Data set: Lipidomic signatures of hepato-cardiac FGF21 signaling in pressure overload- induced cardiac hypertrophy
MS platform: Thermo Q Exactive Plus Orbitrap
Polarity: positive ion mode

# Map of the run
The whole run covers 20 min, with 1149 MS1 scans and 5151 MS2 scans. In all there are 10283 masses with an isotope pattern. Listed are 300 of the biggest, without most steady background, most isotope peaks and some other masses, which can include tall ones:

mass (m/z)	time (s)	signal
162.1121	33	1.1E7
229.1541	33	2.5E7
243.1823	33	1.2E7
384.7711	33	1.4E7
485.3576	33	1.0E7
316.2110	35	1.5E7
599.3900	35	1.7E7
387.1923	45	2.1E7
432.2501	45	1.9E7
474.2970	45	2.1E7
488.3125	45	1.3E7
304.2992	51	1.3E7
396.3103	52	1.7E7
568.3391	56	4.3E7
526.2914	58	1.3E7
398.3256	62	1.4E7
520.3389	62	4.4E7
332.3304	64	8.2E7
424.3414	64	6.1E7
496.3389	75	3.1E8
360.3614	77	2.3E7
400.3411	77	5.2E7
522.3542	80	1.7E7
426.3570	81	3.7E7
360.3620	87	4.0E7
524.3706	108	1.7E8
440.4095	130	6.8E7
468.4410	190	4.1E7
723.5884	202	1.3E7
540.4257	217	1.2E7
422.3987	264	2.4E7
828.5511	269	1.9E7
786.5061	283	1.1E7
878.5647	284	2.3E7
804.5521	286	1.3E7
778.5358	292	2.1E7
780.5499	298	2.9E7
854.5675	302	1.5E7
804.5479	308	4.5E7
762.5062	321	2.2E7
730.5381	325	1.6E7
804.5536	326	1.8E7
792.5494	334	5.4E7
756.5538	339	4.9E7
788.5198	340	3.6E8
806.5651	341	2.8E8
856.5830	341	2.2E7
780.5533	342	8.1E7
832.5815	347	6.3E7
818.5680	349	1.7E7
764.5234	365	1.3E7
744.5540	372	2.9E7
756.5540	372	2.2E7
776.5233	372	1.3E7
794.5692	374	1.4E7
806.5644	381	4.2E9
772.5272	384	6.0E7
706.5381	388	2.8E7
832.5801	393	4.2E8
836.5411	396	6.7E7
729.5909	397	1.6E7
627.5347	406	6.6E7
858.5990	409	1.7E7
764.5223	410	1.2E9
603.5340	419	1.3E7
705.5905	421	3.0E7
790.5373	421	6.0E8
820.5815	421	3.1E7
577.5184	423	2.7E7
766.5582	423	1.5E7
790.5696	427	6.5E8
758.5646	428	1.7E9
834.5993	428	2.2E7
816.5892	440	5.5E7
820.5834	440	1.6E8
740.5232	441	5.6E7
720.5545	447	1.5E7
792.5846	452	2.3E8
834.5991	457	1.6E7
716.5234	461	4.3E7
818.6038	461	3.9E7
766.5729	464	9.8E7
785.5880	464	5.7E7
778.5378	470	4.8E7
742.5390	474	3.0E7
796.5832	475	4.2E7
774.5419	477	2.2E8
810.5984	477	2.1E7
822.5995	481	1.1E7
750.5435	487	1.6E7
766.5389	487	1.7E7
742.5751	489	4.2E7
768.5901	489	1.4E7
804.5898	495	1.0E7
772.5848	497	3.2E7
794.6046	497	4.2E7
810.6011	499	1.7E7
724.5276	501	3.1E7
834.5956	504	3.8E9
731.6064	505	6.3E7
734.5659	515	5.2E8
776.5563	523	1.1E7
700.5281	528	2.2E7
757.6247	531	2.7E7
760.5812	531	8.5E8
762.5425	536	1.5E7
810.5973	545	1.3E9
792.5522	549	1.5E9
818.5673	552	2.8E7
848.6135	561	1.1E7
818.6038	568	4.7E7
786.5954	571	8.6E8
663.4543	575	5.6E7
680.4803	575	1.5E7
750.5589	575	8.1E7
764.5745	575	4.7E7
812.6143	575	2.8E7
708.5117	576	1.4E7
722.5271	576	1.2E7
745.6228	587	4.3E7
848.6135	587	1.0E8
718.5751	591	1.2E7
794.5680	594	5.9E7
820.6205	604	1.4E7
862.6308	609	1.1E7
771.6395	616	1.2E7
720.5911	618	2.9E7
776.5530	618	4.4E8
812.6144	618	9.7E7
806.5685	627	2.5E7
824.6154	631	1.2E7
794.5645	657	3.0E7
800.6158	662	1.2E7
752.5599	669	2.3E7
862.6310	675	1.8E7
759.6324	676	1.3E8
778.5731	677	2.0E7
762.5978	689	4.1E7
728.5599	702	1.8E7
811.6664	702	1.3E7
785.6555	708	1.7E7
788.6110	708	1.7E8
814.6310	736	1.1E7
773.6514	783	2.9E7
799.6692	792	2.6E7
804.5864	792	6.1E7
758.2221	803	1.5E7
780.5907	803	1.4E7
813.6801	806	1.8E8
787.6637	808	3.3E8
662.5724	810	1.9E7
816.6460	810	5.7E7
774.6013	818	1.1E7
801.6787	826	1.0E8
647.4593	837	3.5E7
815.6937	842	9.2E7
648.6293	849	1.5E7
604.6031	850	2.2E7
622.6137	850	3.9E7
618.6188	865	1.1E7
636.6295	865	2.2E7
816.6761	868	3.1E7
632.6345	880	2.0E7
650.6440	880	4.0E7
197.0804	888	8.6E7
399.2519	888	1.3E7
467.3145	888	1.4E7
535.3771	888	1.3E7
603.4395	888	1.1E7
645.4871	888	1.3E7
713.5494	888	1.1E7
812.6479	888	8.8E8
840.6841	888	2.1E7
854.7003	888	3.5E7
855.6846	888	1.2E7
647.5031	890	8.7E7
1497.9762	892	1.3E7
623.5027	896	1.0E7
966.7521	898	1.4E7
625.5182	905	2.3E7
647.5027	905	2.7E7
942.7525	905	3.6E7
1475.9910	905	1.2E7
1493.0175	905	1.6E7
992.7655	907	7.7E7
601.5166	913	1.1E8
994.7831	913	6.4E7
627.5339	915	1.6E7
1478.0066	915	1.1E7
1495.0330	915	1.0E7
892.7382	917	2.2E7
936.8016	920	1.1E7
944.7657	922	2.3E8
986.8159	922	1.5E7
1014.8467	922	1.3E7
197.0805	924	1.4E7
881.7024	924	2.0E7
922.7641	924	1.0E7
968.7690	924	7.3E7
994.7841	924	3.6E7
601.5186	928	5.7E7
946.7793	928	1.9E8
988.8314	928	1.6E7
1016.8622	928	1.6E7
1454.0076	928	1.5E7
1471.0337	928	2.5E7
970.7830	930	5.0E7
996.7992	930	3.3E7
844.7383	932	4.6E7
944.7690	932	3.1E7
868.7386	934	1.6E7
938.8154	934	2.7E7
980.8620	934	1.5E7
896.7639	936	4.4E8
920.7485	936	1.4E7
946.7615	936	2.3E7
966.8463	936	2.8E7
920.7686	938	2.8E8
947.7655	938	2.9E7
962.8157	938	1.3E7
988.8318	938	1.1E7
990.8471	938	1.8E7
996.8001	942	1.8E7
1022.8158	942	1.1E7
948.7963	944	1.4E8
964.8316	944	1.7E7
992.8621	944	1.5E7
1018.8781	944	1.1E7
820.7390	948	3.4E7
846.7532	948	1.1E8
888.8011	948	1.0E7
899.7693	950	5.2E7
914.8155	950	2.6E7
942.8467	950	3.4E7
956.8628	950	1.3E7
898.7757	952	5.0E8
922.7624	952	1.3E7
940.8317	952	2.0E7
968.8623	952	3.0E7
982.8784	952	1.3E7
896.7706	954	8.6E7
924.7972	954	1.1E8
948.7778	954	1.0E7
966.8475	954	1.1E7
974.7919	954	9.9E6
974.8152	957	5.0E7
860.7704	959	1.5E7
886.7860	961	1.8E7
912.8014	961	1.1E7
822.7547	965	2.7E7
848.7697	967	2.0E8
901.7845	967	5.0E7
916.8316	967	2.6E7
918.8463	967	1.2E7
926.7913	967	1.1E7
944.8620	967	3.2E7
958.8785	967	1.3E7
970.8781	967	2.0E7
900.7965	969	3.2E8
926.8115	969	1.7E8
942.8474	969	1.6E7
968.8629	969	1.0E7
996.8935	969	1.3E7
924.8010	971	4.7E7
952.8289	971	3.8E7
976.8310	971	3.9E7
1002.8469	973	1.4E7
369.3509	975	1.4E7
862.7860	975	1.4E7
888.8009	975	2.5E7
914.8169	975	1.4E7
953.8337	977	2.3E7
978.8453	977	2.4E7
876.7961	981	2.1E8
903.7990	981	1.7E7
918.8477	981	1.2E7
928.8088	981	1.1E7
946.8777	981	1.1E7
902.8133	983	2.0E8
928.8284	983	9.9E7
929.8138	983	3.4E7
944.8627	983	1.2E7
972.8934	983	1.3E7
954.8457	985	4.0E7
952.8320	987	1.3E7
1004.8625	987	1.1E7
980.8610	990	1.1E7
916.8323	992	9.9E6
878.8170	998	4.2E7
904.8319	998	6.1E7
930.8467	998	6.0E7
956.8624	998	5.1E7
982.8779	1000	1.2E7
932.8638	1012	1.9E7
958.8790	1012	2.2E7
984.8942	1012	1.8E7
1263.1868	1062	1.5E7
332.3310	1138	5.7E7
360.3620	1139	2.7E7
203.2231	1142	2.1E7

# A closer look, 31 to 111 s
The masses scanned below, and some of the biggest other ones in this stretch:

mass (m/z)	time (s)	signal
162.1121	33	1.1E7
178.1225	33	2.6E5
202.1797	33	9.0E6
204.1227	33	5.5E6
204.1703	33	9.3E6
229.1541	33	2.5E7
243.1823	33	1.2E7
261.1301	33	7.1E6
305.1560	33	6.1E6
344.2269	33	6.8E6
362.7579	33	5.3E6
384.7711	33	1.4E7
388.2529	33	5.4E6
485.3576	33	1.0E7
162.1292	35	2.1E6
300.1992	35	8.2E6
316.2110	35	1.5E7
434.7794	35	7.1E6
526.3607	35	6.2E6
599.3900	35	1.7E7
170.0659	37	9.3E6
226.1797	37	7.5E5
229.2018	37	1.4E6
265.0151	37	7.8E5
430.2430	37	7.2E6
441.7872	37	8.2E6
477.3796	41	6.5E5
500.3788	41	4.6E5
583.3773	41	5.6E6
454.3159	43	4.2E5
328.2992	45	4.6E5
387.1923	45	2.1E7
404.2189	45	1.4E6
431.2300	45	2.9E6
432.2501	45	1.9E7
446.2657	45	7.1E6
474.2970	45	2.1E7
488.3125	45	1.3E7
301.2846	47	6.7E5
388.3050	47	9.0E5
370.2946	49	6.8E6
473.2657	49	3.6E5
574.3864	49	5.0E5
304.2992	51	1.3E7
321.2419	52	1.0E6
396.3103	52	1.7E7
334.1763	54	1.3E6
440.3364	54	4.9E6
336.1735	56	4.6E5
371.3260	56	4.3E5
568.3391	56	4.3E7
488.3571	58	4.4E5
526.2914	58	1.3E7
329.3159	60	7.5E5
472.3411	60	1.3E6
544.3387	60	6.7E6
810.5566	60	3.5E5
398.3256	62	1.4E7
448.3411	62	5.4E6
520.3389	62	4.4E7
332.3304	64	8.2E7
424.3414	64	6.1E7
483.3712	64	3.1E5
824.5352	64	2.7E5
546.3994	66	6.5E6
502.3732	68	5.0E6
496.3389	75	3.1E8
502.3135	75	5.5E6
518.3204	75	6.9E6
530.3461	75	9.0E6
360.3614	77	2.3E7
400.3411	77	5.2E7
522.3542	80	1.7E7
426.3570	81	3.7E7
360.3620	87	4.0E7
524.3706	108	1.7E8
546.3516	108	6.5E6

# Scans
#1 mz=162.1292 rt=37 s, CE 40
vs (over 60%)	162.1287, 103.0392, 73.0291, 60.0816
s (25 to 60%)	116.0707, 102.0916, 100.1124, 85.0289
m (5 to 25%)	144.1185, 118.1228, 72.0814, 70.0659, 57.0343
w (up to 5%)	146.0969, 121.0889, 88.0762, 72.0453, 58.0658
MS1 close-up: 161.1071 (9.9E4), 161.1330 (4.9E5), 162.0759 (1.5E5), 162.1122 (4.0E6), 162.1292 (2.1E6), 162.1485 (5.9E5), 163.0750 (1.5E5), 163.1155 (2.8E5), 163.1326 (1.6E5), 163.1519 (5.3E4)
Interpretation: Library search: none. Formula: undetermined. Small ions: 70.0659 C4H8N+. The spectrum may be mixed.

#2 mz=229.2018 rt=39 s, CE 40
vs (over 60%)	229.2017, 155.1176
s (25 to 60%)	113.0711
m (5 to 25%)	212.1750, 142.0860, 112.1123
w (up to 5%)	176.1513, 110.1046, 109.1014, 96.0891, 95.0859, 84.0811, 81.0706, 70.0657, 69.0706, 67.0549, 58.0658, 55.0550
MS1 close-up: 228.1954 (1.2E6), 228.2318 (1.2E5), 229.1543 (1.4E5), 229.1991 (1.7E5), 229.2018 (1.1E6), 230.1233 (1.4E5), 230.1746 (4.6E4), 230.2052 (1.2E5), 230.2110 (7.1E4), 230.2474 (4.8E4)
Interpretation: C11H25N4O+; most likely C11H24N4O as [M+H]+. No structure assigned. This scan alone may not settle the call. (p = 0.86).
Annotated peaks:
- 55.0550 = C4H7+
- 67.0549 = C5H7+
- 70.0657 = C4H8N+
- 81.0706 = C6H9+
- 84.0811 = C5H10N+
- 95.0859 = C7H11+
- 109.1014 = C8H13+
- 112.1123 = C7H14N+
- 113.0711 = C5H9N2O+
- 155.1176 = C8H15N2O+
- 229.2017 = C11H25N4O+ precursor
Chance of each structure for C11H24N4O [M+H]+:
- NCCCNCCCCN1CCCNC1=O (in silico), p=14%
- N-(3-aminopropyl)-N'-(3-isocyanatopropyl)butane-1,4-diamine, NCCCNCCCCNCCCN=C=O, p=3%
- something else, p=83%

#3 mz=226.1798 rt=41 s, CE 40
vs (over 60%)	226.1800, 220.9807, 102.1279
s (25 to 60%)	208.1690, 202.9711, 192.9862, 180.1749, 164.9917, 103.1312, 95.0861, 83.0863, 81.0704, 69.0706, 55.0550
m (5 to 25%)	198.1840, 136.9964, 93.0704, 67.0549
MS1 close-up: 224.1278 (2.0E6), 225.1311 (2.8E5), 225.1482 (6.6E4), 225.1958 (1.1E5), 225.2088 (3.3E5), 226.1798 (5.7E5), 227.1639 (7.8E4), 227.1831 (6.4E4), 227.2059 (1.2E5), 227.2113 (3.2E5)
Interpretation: The ion is C13H24NO2+. (p = 0.92).
Annotated peaks:
- 55.0550 = C4H7+
- 67.0549 = C5H7+
- 69.0706 = C5H9+
- 81.0704 = C6H9+
- 83.0863 = C6H11+
- 93.0704 = C7H9+
- 95.0861 = C7H11+
- 102.1279 = C6H16N+
- 180.1749 = C12H22N+
- 208.1690 = C13H22NO+
- 226.1800 = C13H24NO2+ precursor

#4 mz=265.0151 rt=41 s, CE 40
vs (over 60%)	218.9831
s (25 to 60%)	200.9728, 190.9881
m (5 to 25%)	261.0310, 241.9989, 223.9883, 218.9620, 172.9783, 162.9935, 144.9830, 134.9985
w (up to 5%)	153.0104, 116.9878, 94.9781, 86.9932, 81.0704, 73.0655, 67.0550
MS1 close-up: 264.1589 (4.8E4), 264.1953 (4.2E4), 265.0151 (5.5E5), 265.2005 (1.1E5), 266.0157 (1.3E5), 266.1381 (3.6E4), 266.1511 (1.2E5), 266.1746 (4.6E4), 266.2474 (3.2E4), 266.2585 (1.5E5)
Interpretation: Likely metal adduct ion. (p = 0.66)

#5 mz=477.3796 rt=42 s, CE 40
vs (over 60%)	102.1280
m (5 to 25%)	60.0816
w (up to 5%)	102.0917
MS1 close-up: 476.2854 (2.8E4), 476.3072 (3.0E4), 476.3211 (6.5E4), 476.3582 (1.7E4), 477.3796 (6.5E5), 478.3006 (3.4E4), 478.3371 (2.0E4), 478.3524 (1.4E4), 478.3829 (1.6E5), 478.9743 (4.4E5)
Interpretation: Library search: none. Candidate ion formulas, none certain: C27H49N4O3+, score 0.67. The first would be C27H48N4O3 as [M+H]+. Under C27H49N4O3+: peaks explained: 102.1280 C6H16N+, 60.0816 C3H10N+.

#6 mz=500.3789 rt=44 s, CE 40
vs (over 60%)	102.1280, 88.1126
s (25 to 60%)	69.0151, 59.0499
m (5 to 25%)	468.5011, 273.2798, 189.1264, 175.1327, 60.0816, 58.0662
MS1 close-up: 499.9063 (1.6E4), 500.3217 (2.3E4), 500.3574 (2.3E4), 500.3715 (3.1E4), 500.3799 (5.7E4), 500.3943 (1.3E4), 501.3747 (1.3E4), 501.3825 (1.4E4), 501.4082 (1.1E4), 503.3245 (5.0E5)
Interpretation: Ion formula probably C24H54NO9+. (p = 0.72) The spectrum may be mixed.
Annotated peaks:
- 59.0499 = C3H7O+
- 175.1327 = C9H19O3+
- 273.2798 = C17H37O2+

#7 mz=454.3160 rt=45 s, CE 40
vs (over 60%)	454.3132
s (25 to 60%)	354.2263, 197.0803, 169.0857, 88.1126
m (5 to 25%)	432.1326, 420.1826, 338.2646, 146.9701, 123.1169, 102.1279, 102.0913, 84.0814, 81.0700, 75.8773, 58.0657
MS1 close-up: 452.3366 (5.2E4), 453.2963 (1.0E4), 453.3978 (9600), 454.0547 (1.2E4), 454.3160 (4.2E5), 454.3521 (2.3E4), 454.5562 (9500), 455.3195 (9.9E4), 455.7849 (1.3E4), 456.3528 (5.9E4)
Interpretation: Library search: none. Formula: undetermined. Small ions: 123.1169 C9H15+, 102.1279 C6H16N+, 88.1126 C5H14N+, 84.0814 C5H10N+, 81.0700 C6H9+, 58.0657 C3H8N+.

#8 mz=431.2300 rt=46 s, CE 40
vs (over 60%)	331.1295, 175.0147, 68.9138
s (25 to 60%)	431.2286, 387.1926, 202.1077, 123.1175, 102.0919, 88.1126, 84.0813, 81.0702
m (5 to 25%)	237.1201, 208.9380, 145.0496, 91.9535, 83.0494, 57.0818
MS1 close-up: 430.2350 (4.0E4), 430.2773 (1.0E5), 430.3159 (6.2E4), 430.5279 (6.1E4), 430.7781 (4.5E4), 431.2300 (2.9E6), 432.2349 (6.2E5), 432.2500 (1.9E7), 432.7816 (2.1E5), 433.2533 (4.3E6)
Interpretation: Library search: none. Formula: undetermined. Small ions: 123.1175 C9H15+, 102.0919 C5H12NO+, 88.1126 C5H14N+, 84.0813 C5H10N+, 81.0702 C6H9+.

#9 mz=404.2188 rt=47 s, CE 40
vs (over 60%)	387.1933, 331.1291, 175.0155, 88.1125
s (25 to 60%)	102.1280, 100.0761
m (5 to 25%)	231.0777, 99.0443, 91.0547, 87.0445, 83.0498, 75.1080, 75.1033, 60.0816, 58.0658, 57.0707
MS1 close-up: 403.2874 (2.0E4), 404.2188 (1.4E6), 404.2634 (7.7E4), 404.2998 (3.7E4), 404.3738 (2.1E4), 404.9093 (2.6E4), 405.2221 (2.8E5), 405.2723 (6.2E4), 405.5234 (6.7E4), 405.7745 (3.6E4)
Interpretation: Ion formula probably C21H30N3O5+. Another ion of the same compound would help confirm this. (p = 0.72).
Annotated peaks:
- 57.0707 = C4H9+
- 58.0658 = C3H8N+
- 60.0816 = C3H10N+
- 83.0498 = C5H7O+
- 87.0445 = C4H7O2+
- 88.1125 = C5H14N+
- 91.0547 = C7H7+
- 99.0443 = C5H7O2+
- 100.0761 = C5H10NO+
- 102.1280 = C6H16N+
- 231.0777 = C12H11N2O3+
- 331.1291 = C17H19N2O5+
- 387.1933 = C21H27N2O5+

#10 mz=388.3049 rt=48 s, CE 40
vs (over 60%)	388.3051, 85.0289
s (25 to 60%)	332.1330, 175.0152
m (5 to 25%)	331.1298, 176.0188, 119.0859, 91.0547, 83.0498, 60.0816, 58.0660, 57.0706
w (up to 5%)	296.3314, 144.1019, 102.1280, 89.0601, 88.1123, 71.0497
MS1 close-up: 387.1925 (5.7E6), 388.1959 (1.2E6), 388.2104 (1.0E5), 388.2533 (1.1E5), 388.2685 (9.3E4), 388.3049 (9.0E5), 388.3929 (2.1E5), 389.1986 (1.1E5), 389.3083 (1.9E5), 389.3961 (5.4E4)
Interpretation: Tentatively the lipid CAR 14:0;O (C21H41NO5, [M+H]+). This scan alone may not settle the call. (p = 0.69) The spectrum may be mixed.
Annotated peaks:
- 57.0706 = C4H9+
- 58.0660 = C3H8N+
- 60.0816 = C3H10N+
- 71.0497 = C4H7O+
- 83.0498 = C5H7O+
- 85.0289 = C4H5O2+
- 88.1123 = C5H14N+
- 91.0547 = C7H7+
- 119.0859 = C9H11+
- 388.3051 = C21H42NO5+ precursor

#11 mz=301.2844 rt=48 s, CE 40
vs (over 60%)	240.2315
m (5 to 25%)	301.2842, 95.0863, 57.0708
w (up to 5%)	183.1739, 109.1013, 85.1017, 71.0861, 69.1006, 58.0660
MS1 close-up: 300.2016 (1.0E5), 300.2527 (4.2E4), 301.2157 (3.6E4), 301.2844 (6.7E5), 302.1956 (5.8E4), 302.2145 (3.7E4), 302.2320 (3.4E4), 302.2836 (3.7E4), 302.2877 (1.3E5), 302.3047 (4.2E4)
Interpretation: [M+H]+ of C17H36N2O2; probably lauramidopropyl dimethylamine oxide, CCCCCCCCCCCC(=O)NCCC[N+](C)(C)[O-] or a near isomer. (p = 0.77). Likely class: Fatty Acyls.
Annotated peaks:
- 57.0708 = C4H9+
- 95.0863 = C7H11+
- 240.2315 = C15H30NO+
- 301.2842 = C17H37N2O2+ precursor

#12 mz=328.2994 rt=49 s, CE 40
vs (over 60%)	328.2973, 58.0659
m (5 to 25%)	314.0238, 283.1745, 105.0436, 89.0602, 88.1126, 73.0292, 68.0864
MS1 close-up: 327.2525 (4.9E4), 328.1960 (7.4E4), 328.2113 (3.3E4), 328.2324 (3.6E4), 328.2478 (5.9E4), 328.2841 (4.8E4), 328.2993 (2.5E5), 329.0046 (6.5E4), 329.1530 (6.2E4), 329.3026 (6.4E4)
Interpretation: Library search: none. Candidate ion formulas, none certain: C23H38N+, score 0.60. Under C23H38N+: assigned product ions: 88.1126 C5H14N+, 58.0659 C3H8N+. The spectrum may be mixed.

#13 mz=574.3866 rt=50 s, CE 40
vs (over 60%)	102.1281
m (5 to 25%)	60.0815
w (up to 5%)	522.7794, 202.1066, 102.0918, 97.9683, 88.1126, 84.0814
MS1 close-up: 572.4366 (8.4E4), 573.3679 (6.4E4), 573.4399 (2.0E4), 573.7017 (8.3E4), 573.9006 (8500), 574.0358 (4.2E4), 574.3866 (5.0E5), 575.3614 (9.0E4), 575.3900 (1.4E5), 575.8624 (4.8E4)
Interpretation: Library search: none. Formula: undetermined. Small ions: 102.1281 C6H16N+, 60.0815 C3H10N+.

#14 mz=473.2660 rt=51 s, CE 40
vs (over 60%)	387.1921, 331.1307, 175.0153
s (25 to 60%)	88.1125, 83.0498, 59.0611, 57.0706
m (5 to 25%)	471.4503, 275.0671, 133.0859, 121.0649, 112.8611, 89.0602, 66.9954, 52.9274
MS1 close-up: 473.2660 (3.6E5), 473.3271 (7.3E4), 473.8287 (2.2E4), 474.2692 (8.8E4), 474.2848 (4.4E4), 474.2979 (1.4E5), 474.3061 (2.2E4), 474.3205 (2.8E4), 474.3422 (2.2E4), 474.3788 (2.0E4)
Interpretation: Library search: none. Candidate ion formulas, none certain: C26H37N2O6+, score 0.15. Small ions: 89.0602 C4H9O2+, 88.1125 C5H14N+, 83.0498 C5H7O+, 59.0611 C2H7N2+, 57.0706 C4H9+.

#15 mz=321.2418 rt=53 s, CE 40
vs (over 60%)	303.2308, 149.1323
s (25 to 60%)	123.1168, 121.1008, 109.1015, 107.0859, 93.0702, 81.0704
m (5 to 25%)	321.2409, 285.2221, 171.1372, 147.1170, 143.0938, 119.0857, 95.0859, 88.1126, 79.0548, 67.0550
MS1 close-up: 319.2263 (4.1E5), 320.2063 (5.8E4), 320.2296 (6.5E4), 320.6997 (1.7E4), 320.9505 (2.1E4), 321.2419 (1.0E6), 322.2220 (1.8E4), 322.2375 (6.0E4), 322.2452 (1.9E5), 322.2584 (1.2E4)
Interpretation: The ion is C20H33O3+. (p = 1.00).
Annotated peaks:
- 67.0550 = C5H7+
- 79.0548 = C6H7+
- 81.0704 = C6H9+
- 93.0702 = C7H9+
- 95.0859 = C7H11+
- 107.0859 = C8H11+
- 109.1015 = C8H13+
- 119.0857 = C9H11+
- 121.1008 = C9H13+
- 123.1168 = C9H15+
- 147.1170 = C11H15+
- 149.1323 = C11H17+
- 285.2221 = C20H29O+
- 321.2409 = C20H33O3+ precursor

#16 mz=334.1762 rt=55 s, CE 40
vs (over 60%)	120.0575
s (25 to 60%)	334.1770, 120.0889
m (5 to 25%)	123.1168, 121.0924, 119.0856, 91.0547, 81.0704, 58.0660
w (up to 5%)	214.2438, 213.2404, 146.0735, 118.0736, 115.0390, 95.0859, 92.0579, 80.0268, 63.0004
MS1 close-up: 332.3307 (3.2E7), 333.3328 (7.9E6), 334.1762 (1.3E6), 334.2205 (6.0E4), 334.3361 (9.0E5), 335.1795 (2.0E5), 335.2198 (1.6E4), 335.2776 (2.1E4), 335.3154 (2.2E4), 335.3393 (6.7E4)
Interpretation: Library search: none. Candidate ion formulas, none certain: C17H24N3O4+, score 0.53. The first would be C17H23N3O4 as [M+H]+. Under C17H24N3O4+: fragment formulas: 123.1168 C9H15+, 119.0856 C9H11+, 91.0547 C7H7+, 81.0704 C6H9+, 58.0660 C3H8N+.

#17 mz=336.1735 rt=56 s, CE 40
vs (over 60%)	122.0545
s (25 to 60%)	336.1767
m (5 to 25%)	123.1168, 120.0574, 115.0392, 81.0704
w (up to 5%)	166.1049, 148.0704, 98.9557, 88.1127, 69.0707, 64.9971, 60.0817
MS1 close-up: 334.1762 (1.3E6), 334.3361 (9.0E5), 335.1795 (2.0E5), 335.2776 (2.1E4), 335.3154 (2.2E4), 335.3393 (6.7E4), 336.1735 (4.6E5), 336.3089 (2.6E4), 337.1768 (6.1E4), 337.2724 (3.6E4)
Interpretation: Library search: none. Formula: undetermined. Small ions: 123.1168 C9H15+, 115.0392 C5H7O3+, 81.0704 C6H9+.

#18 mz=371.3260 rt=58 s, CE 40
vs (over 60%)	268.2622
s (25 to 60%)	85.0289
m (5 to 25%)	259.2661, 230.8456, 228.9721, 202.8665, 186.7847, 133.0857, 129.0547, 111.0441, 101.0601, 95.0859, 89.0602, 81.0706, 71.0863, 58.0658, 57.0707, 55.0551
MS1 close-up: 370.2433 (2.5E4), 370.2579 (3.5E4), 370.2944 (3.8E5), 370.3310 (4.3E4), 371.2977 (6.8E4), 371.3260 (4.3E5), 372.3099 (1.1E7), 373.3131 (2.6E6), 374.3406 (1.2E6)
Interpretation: Ion formula probably C21H43N2O3+. (p = 0.75).
Annotated peaks:
- 55.0551 = C4H7+
- 57.0707 = C4H9+
- 58.0658 = C3H8N+
- 71.0863 = C5H11+
- 81.0706 = C6H9+
- 85.0289 = C4H5O2+
- 95.0859 = C7H11+
- 101.0601 = C5H9O2+
- 111.0441 = C6H7O2+
- 129.0547 = C6H9O3+

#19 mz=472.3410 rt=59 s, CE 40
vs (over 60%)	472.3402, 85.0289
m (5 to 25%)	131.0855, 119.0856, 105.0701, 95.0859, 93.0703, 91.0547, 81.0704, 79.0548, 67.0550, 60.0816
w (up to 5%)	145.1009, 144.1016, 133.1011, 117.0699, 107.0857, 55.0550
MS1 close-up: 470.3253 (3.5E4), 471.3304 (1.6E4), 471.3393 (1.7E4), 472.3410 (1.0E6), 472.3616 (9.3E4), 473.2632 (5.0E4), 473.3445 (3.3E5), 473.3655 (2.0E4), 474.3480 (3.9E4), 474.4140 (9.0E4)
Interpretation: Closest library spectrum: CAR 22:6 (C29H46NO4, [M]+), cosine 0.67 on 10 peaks; too weak to name it. Candidate ion formulas, none certain: C29H46NO4+, score 0.89. Under C29H46NO4+: assigned ions: 145.1009 C11H13+, 144.1016 C7H14NO2+, 133.1011 C10H13+, 131.0855 C10H11+, 119.0856 C9H11+, 117.0699 C9H9+, 107.0857 C8H11+, 105.0701 C8H9+, 95.0859 C7H11+, 93.0703 C7H9+, 91.0547 C7H7+, 85.0289 C4H5O2+, 81.0704 C6H9+, 79.0548 C6H7+, 67.0550 C5H7+, 60.0816 C3H10N+, 55.0550 C4H7+.

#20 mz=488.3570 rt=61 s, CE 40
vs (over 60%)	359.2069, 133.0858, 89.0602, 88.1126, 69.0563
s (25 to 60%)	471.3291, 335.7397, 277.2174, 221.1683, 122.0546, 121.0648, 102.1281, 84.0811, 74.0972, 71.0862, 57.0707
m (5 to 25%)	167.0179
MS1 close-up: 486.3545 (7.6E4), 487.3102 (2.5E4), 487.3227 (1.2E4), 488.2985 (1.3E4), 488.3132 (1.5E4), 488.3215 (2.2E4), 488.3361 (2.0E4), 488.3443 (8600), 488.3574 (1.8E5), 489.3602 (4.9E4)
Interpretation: The ion is C26H50NO7+. (p = 0.98). Likely class: Benzene and substituted derivatives. This scan alone may not settle the call.
Annotated peaks:
- 57.0707 = C4H9+
- 71.0862 = C5H11+
- 121.0648 = C8H9O+
- 359.2069 = C18H31O7+

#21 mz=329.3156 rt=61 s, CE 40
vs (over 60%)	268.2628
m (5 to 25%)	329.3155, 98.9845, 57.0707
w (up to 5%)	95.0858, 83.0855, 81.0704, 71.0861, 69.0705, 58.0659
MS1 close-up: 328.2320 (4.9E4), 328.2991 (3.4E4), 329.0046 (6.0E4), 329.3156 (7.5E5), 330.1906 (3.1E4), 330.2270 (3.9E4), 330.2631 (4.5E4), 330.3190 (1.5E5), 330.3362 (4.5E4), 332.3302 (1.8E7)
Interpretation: [M+H]+ of C19H40N2O2; probably N,N-dimethyl-3-(tetradecanoylamino)propan-1-amine oxide, CCCCCCCCCCCCCC(=O)NCCC[N+](C)(C)[O-] or a near isomer. (p = 0.78). Likely class: Fatty Acyls.
Annotated peaks:
- 57.0707 = C4H9+
- 95.0858 = C7H11+
- 268.2628 = C17H34NO+
- 329.3155 = C19H41N2O2+ precursor

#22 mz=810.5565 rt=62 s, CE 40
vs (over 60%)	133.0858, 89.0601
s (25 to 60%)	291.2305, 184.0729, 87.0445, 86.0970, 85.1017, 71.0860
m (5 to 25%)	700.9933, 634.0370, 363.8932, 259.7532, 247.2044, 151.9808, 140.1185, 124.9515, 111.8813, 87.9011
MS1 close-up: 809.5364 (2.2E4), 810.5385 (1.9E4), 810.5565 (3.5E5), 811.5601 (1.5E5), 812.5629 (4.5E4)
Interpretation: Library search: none. Formula: undetermined. Small ions: 140.1185 C7H14N3+, 89.0601 C4H9O2+, 87.0445 C4H7O2+, 86.0970 C5H12N+, 85.1017 C6H13+, 71.0860 C5H11+.

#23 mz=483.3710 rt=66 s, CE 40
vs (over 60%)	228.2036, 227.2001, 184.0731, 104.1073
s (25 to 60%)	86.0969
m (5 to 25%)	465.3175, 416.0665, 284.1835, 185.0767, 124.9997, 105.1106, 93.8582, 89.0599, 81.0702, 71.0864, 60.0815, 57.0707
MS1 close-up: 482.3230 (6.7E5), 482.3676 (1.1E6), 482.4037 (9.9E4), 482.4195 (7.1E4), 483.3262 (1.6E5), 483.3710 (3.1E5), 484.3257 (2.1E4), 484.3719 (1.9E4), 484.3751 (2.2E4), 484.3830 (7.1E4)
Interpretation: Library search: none. Formula: undetermined. Small ions: 104.1073 C5H14NO+, 89.0599 C4H9O2+, 86.0969 C5H12N+, 81.0702 C6H9+, 71.0864 C5H11+, 60.0815 C3H10N+, 57.0707 C4H9+.

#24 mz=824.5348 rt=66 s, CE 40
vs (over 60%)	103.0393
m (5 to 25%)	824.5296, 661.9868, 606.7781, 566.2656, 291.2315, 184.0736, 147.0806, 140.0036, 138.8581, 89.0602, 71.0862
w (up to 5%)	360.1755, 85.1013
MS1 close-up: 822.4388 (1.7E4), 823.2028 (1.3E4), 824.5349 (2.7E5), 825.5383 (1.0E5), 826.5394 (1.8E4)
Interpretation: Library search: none. Formula: undetermined. Small ions: 103.0393 C4H7O3+, 89.0602 C4H9O2+, 71.0862 C5H11+.

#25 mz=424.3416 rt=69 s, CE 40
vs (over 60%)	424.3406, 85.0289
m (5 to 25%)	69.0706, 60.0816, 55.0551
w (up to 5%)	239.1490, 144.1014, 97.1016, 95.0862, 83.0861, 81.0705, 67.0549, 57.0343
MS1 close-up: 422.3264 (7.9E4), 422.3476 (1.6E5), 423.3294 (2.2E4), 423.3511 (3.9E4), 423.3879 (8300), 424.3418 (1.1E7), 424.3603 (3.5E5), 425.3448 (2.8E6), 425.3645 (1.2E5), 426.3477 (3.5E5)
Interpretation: The ion is C25H46NO4+. (p = 1.00). Likely class: Fatty Acyls.
Annotated peaks:
- 55.0551 = C4H7+
- 60.0816 = C3H10N+
- 67.0549 = C5H7+
- 69.0706 = C5H9+
- 81.0705 = C6H9+
- 85.0289 = C4H5O2+
- 424.3406 = C25H46NO4+ precursor

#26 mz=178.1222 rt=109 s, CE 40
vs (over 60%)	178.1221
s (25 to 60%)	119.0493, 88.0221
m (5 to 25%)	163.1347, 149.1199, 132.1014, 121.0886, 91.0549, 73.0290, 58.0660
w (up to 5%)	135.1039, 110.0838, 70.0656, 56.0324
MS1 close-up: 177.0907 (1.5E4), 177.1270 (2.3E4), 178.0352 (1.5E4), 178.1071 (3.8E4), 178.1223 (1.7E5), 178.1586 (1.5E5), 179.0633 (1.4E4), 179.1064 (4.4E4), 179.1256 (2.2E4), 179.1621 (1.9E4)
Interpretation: The ion is C11H16NO+. (p = 1.00) The spectrum may be mixed.
Annotated peaks:
- 58.0660 = C3H8N+
- 70.0656 = C4H8N+
- 91.0549 = C7H7+
- 119.0493 = C8H7O+
- 121.0886 = C8H11N+•
- 149.1199 = C10H15N+•
- 178.1221 = C11H16NO+ precursor
Chance of each structure for C11H16NO [M]+:
- trimethyl(phenacyl)azanium, C[N+](C)(C)CC(=O)c1ccccc1, p=29%
- trimethyl-(2-oxo-1-phenylethyl)azanium, C[N+](C)(C)C(C=O)c1ccccc1, p=6%
- (4-formylphenyl)methyl-trimethylazanium, C[N+](C)(C)Cc1ccc(C=O)cc1, p=5%
- something else, p=60%

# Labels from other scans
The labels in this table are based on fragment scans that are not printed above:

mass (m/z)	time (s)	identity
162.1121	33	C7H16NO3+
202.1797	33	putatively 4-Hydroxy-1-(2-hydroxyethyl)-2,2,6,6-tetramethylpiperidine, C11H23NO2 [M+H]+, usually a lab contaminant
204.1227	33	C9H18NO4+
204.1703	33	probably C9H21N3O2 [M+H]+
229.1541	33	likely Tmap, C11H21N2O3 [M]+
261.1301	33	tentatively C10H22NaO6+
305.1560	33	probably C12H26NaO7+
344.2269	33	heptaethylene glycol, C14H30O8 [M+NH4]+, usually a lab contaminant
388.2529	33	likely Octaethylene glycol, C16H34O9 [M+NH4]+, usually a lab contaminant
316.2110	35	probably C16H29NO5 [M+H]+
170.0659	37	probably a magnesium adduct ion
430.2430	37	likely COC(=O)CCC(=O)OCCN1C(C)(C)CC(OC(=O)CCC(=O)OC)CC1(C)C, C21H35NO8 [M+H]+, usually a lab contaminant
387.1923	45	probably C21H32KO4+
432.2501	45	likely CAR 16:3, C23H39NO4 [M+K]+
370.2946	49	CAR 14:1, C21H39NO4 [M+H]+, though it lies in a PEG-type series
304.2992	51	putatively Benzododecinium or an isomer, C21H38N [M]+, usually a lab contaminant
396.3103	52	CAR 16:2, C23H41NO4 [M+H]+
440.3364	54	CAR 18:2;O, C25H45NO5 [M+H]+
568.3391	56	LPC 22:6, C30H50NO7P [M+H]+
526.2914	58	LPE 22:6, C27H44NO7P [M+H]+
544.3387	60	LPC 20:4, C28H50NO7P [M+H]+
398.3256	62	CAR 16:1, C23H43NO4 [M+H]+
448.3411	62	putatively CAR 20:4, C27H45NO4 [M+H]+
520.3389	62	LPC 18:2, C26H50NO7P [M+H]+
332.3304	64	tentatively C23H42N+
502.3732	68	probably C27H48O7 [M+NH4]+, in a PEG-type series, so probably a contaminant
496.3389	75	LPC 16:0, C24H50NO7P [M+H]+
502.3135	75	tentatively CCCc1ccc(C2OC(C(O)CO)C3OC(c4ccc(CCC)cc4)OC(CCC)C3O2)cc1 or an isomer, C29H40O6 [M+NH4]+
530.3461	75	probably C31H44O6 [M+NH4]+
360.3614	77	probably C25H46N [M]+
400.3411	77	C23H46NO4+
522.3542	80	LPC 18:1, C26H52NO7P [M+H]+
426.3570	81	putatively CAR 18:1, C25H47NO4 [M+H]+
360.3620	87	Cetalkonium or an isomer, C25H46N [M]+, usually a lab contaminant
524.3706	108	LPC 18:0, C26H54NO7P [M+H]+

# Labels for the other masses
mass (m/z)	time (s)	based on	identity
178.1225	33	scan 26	C11H16NO+ (the spectrum may be mixed)
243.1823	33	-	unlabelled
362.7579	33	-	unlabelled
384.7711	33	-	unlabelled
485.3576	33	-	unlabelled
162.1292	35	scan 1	unlabelled
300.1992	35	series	probably an ethoxylated polymer, in a series with steps of C2H4O
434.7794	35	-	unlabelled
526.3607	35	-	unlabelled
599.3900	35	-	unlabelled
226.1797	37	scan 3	C13H24NO2+
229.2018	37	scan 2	probably C11H24N4O [M+H]+
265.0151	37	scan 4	probably a metal adduct ion
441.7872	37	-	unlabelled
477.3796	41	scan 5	unlabelled
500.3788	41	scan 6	tentatively C24H54NO9+ (the spectrum may be mixed)
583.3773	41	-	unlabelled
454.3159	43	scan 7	unlabelled
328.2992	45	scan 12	unlabelled
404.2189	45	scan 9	tentatively C21H30N3O5+
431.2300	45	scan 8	unlabelled
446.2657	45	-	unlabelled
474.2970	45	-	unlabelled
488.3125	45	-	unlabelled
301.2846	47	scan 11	likely lauramidopropyl dimethylamine oxide or an isomer, C17H36N2O2 [M+H]+, usually a lab contaminant
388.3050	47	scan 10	tentatively CAR 14:0;O, C21H41NO5 [M+H]+ (the spectrum may be mixed)
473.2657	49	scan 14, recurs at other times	unlabelled (perhaps background, or a peak's tail)
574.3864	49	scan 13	unlabelled
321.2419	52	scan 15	C20H33O3+
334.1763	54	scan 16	unlabelled
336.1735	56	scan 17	unlabelled
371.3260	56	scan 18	tentatively C21H43N2O3+
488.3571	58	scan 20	probably C26H50NO7+
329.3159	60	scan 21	likely N,N-dimethyl-3-(tetradecanoylamino)propan-1-amine oxide or an isomer, C19H40N2O2 [M+H]+, usually a lab contaminant
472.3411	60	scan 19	unlabelled
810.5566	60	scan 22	unlabelled
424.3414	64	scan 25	C25H46NO4+
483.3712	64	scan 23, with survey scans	probably an isotope peak of 482.3678
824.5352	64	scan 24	unlabelled
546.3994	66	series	probably an ethoxylated polymer, in a series with steps of C2H4O
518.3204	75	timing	probably [M+Na]+ of the molecule that gives 496.3389 (LPC 16:0)
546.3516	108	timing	probably [M+Na]+ of the molecule that gives 524.3706 (LPC 18:0)

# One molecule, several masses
- At 75 s, 2 masses probably come from one molecule, LPC 16:0 (C24H50NO7P): 496.3389 [M+H]+ and 518.3204 [M+Na]+.
- At 108 s, 2 masses probably come from one molecule, LPC 18:0 (C26H54NO7P): 524.3706 [M+H]+ and 546.3516 [M+Na]+.